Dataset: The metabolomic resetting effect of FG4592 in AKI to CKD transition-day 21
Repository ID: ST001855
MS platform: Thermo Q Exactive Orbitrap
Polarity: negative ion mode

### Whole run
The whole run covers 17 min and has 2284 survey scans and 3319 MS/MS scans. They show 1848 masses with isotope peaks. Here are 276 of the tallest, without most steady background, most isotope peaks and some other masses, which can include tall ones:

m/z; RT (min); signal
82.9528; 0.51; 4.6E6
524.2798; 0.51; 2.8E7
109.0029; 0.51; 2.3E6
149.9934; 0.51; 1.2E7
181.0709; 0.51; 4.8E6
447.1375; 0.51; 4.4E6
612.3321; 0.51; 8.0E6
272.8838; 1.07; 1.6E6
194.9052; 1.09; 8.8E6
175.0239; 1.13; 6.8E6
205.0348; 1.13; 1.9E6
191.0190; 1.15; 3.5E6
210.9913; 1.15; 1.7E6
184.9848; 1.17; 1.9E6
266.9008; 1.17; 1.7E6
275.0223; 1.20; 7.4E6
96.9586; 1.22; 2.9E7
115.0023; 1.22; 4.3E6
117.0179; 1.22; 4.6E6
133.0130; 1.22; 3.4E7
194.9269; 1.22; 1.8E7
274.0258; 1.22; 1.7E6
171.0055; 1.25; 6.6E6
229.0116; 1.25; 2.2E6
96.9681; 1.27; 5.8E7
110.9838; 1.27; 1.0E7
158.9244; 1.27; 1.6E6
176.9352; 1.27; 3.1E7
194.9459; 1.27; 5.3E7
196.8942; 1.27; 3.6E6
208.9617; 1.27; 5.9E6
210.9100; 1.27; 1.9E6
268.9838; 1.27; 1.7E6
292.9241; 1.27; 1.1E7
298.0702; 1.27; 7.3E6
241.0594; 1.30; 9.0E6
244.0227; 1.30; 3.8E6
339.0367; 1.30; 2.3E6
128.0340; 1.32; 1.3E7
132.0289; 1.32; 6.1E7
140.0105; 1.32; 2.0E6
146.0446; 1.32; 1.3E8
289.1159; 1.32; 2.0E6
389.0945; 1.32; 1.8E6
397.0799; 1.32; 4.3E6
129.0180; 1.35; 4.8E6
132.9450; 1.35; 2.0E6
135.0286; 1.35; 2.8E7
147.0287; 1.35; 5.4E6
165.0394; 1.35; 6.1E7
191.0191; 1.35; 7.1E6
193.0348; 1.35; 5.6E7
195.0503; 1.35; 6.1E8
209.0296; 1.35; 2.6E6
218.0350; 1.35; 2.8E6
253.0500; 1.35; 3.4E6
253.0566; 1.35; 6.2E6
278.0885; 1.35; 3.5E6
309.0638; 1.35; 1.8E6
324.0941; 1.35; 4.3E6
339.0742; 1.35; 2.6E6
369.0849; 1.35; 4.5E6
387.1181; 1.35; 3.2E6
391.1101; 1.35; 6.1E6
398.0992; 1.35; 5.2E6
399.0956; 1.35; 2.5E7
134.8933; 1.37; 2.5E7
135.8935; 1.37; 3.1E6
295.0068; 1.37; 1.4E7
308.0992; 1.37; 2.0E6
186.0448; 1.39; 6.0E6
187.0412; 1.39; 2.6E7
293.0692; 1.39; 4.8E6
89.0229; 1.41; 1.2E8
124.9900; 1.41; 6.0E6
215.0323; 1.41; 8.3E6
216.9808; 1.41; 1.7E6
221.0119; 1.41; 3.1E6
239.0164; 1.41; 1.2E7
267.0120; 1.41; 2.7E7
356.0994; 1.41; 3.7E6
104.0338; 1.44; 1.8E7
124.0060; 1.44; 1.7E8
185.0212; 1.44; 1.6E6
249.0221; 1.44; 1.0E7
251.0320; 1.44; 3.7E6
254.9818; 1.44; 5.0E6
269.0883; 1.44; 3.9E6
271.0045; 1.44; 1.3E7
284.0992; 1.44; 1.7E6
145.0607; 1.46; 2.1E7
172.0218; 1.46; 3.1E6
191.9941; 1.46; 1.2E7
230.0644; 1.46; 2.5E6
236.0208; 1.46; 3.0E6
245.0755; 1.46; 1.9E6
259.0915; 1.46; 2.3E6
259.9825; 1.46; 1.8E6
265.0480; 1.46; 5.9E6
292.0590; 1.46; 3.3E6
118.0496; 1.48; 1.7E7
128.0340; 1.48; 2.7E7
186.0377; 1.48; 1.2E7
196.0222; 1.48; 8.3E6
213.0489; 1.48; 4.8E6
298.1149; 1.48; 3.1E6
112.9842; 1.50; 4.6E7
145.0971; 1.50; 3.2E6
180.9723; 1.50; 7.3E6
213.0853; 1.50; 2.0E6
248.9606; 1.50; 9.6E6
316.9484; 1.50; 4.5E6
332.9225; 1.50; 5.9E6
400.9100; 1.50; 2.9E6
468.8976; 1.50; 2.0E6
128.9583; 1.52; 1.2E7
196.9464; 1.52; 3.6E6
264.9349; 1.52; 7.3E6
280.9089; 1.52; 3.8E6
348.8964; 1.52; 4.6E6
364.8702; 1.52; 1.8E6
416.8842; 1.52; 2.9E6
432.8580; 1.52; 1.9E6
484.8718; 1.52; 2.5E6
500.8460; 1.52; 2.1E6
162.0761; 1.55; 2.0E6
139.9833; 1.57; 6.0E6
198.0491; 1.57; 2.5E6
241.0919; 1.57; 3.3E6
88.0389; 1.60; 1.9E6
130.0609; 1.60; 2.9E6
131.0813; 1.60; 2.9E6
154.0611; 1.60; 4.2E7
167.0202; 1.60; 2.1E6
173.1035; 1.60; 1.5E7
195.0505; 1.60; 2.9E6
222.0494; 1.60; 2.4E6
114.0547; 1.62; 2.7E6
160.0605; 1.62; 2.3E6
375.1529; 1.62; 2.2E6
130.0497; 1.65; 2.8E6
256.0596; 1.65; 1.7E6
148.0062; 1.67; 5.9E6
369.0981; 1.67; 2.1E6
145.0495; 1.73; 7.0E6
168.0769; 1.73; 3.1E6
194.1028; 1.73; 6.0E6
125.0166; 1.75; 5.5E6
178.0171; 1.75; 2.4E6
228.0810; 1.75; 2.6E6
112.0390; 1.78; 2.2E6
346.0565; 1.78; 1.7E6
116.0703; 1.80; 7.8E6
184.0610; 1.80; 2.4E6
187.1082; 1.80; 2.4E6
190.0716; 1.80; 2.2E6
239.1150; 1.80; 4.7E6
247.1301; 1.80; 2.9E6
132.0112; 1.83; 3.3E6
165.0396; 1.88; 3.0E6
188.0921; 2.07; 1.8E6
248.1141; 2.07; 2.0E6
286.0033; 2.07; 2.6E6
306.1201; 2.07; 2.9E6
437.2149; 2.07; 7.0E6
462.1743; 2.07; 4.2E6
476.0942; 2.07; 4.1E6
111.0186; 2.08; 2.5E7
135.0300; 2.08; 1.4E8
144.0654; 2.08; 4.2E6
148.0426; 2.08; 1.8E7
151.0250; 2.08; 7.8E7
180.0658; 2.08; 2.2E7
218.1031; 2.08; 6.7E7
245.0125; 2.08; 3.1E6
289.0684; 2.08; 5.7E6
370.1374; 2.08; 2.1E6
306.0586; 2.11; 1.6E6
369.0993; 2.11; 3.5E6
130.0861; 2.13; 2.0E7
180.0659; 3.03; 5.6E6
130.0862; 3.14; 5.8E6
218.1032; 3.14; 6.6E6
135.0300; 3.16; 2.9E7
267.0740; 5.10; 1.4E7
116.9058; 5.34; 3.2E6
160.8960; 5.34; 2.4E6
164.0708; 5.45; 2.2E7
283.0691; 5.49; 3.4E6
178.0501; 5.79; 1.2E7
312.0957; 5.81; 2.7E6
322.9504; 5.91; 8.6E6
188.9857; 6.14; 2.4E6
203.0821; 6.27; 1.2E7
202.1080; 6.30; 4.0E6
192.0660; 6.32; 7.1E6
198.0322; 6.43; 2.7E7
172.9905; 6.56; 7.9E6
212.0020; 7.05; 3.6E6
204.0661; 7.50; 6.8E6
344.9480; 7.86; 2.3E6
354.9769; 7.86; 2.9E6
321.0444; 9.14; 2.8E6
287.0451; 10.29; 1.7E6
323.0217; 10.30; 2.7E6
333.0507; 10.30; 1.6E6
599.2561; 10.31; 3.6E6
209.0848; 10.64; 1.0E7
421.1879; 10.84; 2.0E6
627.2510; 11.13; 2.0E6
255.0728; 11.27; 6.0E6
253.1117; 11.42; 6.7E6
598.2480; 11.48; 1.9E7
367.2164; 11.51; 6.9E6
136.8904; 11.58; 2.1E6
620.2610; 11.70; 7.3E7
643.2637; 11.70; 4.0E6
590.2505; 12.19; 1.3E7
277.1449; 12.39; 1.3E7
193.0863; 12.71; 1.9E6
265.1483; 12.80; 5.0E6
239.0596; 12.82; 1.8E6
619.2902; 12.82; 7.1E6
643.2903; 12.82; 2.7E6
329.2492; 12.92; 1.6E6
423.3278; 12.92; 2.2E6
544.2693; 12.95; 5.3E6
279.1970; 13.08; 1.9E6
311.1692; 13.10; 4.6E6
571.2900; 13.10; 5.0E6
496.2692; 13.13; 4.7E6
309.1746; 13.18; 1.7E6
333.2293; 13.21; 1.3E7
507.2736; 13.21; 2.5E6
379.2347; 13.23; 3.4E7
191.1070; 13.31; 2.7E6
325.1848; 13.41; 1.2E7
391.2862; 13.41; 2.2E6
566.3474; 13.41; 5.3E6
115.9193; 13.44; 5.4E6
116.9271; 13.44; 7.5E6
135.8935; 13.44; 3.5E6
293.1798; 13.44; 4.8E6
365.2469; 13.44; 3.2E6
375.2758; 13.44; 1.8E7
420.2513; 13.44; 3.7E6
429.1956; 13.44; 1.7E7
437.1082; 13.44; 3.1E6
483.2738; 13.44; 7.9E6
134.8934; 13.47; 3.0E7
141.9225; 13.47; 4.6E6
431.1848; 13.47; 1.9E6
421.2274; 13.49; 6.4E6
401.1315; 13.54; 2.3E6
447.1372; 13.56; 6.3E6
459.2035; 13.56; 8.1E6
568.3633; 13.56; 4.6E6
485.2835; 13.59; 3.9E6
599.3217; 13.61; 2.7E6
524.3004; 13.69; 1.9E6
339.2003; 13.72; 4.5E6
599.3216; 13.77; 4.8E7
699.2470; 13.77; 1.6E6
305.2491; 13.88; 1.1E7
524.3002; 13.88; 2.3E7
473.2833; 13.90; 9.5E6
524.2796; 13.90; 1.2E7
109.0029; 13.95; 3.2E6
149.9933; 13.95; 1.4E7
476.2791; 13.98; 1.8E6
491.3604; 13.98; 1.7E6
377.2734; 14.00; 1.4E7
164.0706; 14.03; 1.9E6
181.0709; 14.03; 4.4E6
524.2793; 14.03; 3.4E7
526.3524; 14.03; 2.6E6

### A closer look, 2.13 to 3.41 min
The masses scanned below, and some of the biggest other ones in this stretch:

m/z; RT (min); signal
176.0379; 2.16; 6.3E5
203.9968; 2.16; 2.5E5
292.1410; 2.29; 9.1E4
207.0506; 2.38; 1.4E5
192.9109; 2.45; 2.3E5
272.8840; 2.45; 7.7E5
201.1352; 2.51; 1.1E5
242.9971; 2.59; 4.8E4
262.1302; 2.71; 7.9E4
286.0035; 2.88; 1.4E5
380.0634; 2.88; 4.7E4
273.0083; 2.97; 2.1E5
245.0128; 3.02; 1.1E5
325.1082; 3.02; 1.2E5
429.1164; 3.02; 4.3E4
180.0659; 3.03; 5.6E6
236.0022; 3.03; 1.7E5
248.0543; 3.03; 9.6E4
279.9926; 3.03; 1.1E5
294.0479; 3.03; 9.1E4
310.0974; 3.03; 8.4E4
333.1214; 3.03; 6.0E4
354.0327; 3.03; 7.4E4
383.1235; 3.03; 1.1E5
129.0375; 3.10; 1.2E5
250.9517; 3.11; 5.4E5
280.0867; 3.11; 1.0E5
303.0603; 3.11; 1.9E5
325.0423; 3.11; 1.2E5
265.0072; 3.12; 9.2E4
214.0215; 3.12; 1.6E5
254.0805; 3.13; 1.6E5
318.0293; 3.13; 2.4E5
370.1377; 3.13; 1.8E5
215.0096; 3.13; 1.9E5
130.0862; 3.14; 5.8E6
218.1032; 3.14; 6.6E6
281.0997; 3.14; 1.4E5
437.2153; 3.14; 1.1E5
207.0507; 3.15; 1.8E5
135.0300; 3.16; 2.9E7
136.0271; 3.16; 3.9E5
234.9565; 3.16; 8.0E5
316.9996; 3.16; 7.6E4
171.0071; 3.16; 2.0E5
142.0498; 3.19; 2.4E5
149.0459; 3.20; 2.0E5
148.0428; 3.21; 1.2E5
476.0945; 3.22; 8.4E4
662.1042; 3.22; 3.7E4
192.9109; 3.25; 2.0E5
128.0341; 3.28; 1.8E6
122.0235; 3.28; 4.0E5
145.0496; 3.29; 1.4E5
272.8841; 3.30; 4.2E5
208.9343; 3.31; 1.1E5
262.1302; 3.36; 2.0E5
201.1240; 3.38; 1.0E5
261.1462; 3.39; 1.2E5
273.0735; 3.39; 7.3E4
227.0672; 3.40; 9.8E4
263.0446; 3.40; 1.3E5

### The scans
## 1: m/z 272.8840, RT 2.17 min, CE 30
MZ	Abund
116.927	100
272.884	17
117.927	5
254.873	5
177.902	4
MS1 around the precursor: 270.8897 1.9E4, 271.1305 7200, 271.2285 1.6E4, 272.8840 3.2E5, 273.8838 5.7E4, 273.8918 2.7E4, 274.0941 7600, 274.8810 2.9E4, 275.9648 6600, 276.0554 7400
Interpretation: Reads as inorganic or metal-containing ion.

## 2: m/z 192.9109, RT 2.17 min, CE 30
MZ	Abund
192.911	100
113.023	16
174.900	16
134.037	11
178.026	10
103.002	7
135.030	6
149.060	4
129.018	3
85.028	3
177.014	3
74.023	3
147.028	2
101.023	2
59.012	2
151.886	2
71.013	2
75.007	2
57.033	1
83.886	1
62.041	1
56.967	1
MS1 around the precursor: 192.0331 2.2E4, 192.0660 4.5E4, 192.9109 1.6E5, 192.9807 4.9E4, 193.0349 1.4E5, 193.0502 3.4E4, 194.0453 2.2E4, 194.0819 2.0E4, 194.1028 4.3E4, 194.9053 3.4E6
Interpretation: Losses from the precursor: H2O to 174.900. The spectrum may be mixed.

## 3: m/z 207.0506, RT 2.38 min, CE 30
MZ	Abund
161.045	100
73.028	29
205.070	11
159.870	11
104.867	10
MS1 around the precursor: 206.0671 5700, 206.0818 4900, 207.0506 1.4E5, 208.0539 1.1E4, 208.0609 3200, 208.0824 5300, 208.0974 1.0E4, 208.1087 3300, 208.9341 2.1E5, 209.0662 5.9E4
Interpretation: Ion formula C7H11O7-; adduct and structure open. This scan alone may not settle the call.
Annotated peaks:
  161.045 C6H9O5- (CH2O2 lost)
  73.028 C3H5O2-

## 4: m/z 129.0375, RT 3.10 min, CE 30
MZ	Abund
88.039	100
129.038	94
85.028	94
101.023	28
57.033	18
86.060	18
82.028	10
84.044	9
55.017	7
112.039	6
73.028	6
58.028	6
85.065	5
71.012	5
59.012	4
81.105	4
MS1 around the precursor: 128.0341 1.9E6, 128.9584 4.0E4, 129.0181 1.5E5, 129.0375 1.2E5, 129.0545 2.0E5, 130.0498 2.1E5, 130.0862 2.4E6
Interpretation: C5H6NO3-; most likely C5H7NO3 as [M-H]-. No structure assigned. The selected precursor is its M+1 isotope peak. The spectrum may be mixed.

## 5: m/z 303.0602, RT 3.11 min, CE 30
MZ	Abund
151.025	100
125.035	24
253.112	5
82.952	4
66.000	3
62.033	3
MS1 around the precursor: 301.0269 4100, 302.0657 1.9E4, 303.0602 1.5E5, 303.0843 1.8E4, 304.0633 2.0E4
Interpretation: Ion formula C10H7N8O4-; adduct and structure open. This scan alone may not settle the call.
Annotated peaks:
  151.025 C5H3N4O2-

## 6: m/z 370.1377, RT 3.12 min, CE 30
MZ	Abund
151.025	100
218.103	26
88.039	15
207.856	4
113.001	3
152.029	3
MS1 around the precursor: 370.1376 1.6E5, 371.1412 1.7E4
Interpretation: Low-mass fragments fit 88.039 C3H6NO2-. Candidate ion formulas, none certain: C12H25N3O8P- 0.42.

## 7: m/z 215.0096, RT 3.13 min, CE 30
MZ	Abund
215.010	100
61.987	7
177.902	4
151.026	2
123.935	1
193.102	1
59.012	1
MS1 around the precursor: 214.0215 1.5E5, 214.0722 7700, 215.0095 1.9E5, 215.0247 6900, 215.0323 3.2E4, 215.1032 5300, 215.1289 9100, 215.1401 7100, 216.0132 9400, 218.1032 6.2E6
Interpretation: Reads as inorganic or metal-containing ion.

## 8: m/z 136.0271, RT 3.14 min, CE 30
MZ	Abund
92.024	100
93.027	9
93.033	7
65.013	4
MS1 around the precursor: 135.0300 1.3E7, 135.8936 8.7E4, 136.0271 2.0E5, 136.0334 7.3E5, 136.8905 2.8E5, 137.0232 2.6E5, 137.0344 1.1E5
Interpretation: C4H2N5O-; most likely C4H3N5O as [M-H]-. No structure assigned. The spectrum may be mixed.

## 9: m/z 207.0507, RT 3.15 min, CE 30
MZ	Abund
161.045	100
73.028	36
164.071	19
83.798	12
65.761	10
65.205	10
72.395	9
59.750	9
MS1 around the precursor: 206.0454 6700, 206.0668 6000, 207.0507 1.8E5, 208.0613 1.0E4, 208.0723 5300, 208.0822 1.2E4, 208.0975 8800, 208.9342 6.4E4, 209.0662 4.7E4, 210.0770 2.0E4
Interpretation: Ion formula C7H11O7-; adduct and structure open.
Annotated peaks:
  161.045 C6H9O5- (CH2O2 lost)
  73.028 C3H5O2-

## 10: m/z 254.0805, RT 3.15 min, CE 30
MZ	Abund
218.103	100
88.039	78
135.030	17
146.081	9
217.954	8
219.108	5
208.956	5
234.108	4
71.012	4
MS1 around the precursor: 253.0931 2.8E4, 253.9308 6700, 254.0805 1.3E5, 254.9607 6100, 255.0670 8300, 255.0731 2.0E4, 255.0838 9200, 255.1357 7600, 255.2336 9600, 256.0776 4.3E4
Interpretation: [M+Cl]- of C9H17NO5; best candidate, uncertain: pantothenic acid, CC(C)(CO)C(O)C(=O)NCCC(=O)O. Likely class: Organooxygen compounds.
Annotated peaks:
  218.103 C9H16NO5- (HCl lost)
  146.081 C6H12NO3-
  135.030 C4H7O5-
  88.039 C3H6NO2-
Ranked candidates for C9H17NO5 [M+Cl]-:
  pantothenic acid, CC(C)(CO)C(O)C(=O)NCCC(=O)O 0.63
  other 0.37

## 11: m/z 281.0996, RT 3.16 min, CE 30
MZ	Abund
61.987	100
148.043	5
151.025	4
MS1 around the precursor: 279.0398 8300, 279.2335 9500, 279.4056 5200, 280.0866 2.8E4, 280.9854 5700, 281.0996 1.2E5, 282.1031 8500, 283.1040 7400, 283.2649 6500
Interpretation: Appears at about the same time as scan 10, and together they fit one molecule, C9H17NO5, as [M+Cl]- there and [M+NO3]- here. From this scan alone: Candidate ion formulas, none certain: C10H21N2O3S2- 0.33.

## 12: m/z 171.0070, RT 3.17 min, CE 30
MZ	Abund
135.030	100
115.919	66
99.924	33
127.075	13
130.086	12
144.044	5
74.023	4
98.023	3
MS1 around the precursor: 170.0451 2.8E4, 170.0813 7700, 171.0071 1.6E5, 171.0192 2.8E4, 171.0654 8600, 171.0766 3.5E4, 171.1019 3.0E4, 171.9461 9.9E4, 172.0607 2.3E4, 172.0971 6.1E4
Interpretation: Ion formula C5H4ClN4O-; adduct and structure open. Another ion of the same compound would help confirm this.

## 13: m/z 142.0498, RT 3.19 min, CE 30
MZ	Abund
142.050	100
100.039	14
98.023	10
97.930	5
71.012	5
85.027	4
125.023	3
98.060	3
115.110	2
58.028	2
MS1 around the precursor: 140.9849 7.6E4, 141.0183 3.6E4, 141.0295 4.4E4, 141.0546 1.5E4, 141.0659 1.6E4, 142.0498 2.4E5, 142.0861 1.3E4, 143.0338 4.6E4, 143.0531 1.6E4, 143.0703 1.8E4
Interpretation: C6H8NO3-; most likely C6H9NO3 as [M-H]-. No structure assigned.
Annotated peaks:
  142.050 precursor
  125.023 C6H5O3- (NH3 lost)
  100.039 C4H6NO2- (C2H2O lost)
  98.060 C5H8NO- (CO2 lost)
  98.023 C4H4NO2- (C2H4O lost)
  85.027 C4H5O2- (C2H3NO lost)
  71.012 C3H3O2- (C3H5NO lost)
  58.028 C2H4NO- (C4H4O2 lost)

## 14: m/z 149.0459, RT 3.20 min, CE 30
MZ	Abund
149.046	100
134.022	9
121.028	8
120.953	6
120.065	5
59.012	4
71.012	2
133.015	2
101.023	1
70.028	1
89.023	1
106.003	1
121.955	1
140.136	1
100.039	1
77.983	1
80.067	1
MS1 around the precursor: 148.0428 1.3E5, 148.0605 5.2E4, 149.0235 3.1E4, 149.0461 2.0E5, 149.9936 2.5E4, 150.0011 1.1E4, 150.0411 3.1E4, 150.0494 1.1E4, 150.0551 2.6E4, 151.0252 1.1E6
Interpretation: Tentative composition C5H9O5-. Another ion of the same compound would help confirm this.

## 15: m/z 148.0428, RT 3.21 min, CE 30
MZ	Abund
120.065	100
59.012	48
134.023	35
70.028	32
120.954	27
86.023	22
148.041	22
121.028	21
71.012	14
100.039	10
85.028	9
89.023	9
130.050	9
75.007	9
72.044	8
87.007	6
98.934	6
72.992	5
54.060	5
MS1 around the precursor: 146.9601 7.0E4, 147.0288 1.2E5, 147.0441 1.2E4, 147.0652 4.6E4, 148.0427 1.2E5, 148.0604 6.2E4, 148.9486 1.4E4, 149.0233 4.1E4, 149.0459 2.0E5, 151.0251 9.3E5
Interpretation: Low-mass fragments fit 86.023 C3H4NO2-, 72.044 C3H6NO-, 71.012 C3H3O2-, 70.028 C3H4NO-, 59.012 C2H3O2-.

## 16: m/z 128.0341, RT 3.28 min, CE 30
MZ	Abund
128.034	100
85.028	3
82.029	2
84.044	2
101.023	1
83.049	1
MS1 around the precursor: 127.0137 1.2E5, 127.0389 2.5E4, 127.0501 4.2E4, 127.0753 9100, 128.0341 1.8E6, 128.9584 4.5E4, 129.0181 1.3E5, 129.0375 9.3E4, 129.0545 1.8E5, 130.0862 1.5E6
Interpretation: Tentative composition C5H6NO3-. This scan alone may not settle the call.
Annotated peaks:
  128.034 precursor
  101.023 C4H5O3- (HCN lost)
  85.028 C4H5O2- (HNCO lost)
  84.044 C4H6NO- (CO2 lost)
  82.029 C4H4NO- (CH2O2 lost)

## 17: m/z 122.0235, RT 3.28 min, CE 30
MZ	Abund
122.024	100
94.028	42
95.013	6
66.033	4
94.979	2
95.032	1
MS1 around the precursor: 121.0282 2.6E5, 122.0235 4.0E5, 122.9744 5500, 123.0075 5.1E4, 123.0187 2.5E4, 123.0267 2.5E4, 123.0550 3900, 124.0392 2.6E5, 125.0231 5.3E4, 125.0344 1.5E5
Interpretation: C6H4NO2-; most likely C6H5NO2 as [M-H]-. No structure assigned.
Annotated peaks:
  122.024 precursor
  95.013 C5H3O2- (HCN lost)
  94.028 C5H4NO- (CO lost)
  66.033 C4H4N- (C2O2 lost)

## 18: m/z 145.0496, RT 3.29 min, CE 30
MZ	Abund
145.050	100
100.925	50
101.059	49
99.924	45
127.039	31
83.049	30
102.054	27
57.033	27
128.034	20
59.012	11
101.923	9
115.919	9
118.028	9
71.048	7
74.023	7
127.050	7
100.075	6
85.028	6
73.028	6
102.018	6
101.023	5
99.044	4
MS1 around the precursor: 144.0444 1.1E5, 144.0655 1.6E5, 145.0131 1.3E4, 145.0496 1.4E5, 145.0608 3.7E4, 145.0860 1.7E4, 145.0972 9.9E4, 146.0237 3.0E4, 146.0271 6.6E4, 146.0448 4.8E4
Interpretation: Tentative composition C6H9O4-. This scan alone may not settle the call. The spectrum may be mixed.

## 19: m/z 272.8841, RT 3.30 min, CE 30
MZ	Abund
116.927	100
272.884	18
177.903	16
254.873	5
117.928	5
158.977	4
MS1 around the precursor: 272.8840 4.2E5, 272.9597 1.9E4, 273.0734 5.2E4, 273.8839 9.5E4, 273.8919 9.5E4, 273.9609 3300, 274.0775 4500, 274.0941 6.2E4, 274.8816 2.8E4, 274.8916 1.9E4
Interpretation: Reads as inorganic or metal-containing ion.

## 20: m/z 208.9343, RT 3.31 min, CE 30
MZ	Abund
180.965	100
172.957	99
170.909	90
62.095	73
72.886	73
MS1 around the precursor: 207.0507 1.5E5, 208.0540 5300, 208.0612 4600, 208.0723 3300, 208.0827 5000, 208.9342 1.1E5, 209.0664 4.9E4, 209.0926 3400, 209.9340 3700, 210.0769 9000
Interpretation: Reads as inorganic or metal-containing ion.

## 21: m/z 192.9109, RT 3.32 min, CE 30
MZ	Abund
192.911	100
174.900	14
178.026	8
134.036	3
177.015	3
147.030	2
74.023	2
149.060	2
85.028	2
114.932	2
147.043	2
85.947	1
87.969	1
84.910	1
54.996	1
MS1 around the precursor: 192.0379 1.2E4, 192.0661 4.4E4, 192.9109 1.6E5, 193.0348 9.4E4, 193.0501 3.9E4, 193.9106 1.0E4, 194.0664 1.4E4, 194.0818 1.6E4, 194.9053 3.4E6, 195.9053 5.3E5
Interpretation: Losses from the precursor: H2O to 174.900.

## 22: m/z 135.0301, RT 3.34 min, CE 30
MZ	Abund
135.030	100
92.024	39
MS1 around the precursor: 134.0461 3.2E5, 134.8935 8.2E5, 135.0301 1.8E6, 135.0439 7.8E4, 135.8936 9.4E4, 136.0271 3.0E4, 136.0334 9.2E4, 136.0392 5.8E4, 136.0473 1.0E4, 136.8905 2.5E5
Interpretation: Ion formula C5H3N4O-; adduct and structure open. Likely class: Imidazopyrimidines. This scan alone may not settle the call.
Annotated peaks:
  135.030 precursor
  92.024 C4H2N3- (HNCO lost)

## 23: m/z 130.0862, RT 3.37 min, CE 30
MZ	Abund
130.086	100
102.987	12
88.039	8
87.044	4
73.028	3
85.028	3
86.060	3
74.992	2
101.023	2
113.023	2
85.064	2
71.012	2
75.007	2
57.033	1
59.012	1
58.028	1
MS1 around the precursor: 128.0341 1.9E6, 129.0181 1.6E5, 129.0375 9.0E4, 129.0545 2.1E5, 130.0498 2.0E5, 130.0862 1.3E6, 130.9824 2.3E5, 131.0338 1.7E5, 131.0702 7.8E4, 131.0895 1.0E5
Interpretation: C6H12NO2-; most likely C6H13NO2 as [M-H]-. No structure assigned.
Annotated peaks:
  130.086 precursor
  88.039 C3H6NO2- (C3H6 lost)
  87.044 C4H7O2- (C2H5N lost)
  86.060 C4H8NO- (C2H4O lost)
  85.064 C5H9O- (CH3NO lost)
  85.028 C4H5O2- (C2H7N lost)
  73.028 C3H5O2- (C3H7N lost)
  71.012 C3H3O2- (C3H9N lost)
  59.012 C2H3O2- (C4H9N lost)
  58.028 C2H4NO- (C4H8O lost)
  57.033 C3H5O- (C3H7NO lost)

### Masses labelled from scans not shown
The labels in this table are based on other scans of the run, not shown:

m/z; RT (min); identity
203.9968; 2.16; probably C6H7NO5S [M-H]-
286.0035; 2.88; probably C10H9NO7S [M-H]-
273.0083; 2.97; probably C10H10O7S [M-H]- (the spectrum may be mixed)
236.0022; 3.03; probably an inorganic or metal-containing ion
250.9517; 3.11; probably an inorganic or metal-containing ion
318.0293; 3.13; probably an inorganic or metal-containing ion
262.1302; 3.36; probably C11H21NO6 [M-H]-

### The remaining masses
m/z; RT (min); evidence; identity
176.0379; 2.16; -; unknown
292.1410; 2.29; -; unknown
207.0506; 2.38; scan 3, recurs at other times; probably C7H11O7- (perhaps background, or a peak's tail)
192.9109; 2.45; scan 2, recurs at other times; unknown (perhaps background, or a peak's tail)
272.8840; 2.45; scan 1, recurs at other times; probably an inorganic or metal-containing ion (perhaps background, or a peak's tail)
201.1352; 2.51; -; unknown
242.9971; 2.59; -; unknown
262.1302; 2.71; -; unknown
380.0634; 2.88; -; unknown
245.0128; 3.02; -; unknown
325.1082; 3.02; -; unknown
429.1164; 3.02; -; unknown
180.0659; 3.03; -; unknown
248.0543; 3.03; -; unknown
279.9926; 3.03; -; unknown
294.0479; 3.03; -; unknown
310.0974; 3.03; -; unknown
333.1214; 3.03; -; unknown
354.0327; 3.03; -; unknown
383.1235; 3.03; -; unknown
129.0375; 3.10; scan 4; perhaps an isotope peak of C5H6NO3-
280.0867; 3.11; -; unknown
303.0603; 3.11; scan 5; probably C10H7N8O4-
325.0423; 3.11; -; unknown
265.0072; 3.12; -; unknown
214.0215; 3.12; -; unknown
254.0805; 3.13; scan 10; tentatively pantothenic acid, C9H17NO5 [M+Cl]-
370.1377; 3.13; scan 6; unknown
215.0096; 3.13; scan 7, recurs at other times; probably an inorganic or metal-containing ion (perhaps background, or a peak's tail)
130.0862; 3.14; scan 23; probably C6H13NO2 [M-H]-
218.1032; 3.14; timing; probably [M-H]- of the molecule that gives 254.0805 (tentatively pantothenic acid)
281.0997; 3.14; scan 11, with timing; probably [M+NO3]- of the molecule that gives 254.0805 (tentatively pantothenic acid)
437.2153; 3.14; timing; probably [2M-H]- of the molecule that gives 254.0805 (tentatively pantothenic acid)
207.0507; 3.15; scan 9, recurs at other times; C7H11O7- (perhaps background, or a peak's tail)
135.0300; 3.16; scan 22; probably C5H3N4O-
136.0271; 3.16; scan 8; probably C4H3N5O [M-H]- (the spectrum may be mixed)
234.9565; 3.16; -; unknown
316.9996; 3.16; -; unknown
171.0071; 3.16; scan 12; probably C5H4ClN4O-
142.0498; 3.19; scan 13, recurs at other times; probably C6H9NO3 [M-H]- (perhaps background, or a peak's tail)
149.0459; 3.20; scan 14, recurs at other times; tentatively C5H9O5- (perhaps background, or a peak's tail)
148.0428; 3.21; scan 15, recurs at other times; unknown (perhaps background, or a peak's tail)
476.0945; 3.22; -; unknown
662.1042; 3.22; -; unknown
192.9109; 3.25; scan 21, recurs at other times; unknown (perhaps background, or a peak's tail)
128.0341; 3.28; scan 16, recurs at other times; tentatively C5H6NO3- (perhaps background, or a peak's tail)
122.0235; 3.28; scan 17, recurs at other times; probably C6H5NO2 [M-H]- (perhaps background, or a peak's tail)
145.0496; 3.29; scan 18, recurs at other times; tentatively C6H9O4- (the spectrum may be mixed) (perhaps background, or a peak's tail)
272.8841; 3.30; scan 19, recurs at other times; probably an inorganic or metal-containing ion (perhaps background, or a peak's tail)
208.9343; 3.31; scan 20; probably an inorganic or metal-containing ion
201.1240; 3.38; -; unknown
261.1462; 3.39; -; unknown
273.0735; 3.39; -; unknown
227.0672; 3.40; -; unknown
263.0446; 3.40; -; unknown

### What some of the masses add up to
- At 3.13 min, 4 masses probably come from one molecule, tentatively pantothenic acid (C9H17NO5): 254.0805 [M+Cl]-, 218.1032 [M-H]-, 281.0997 [M+NO3]- and 437.2153 [2M-H]-.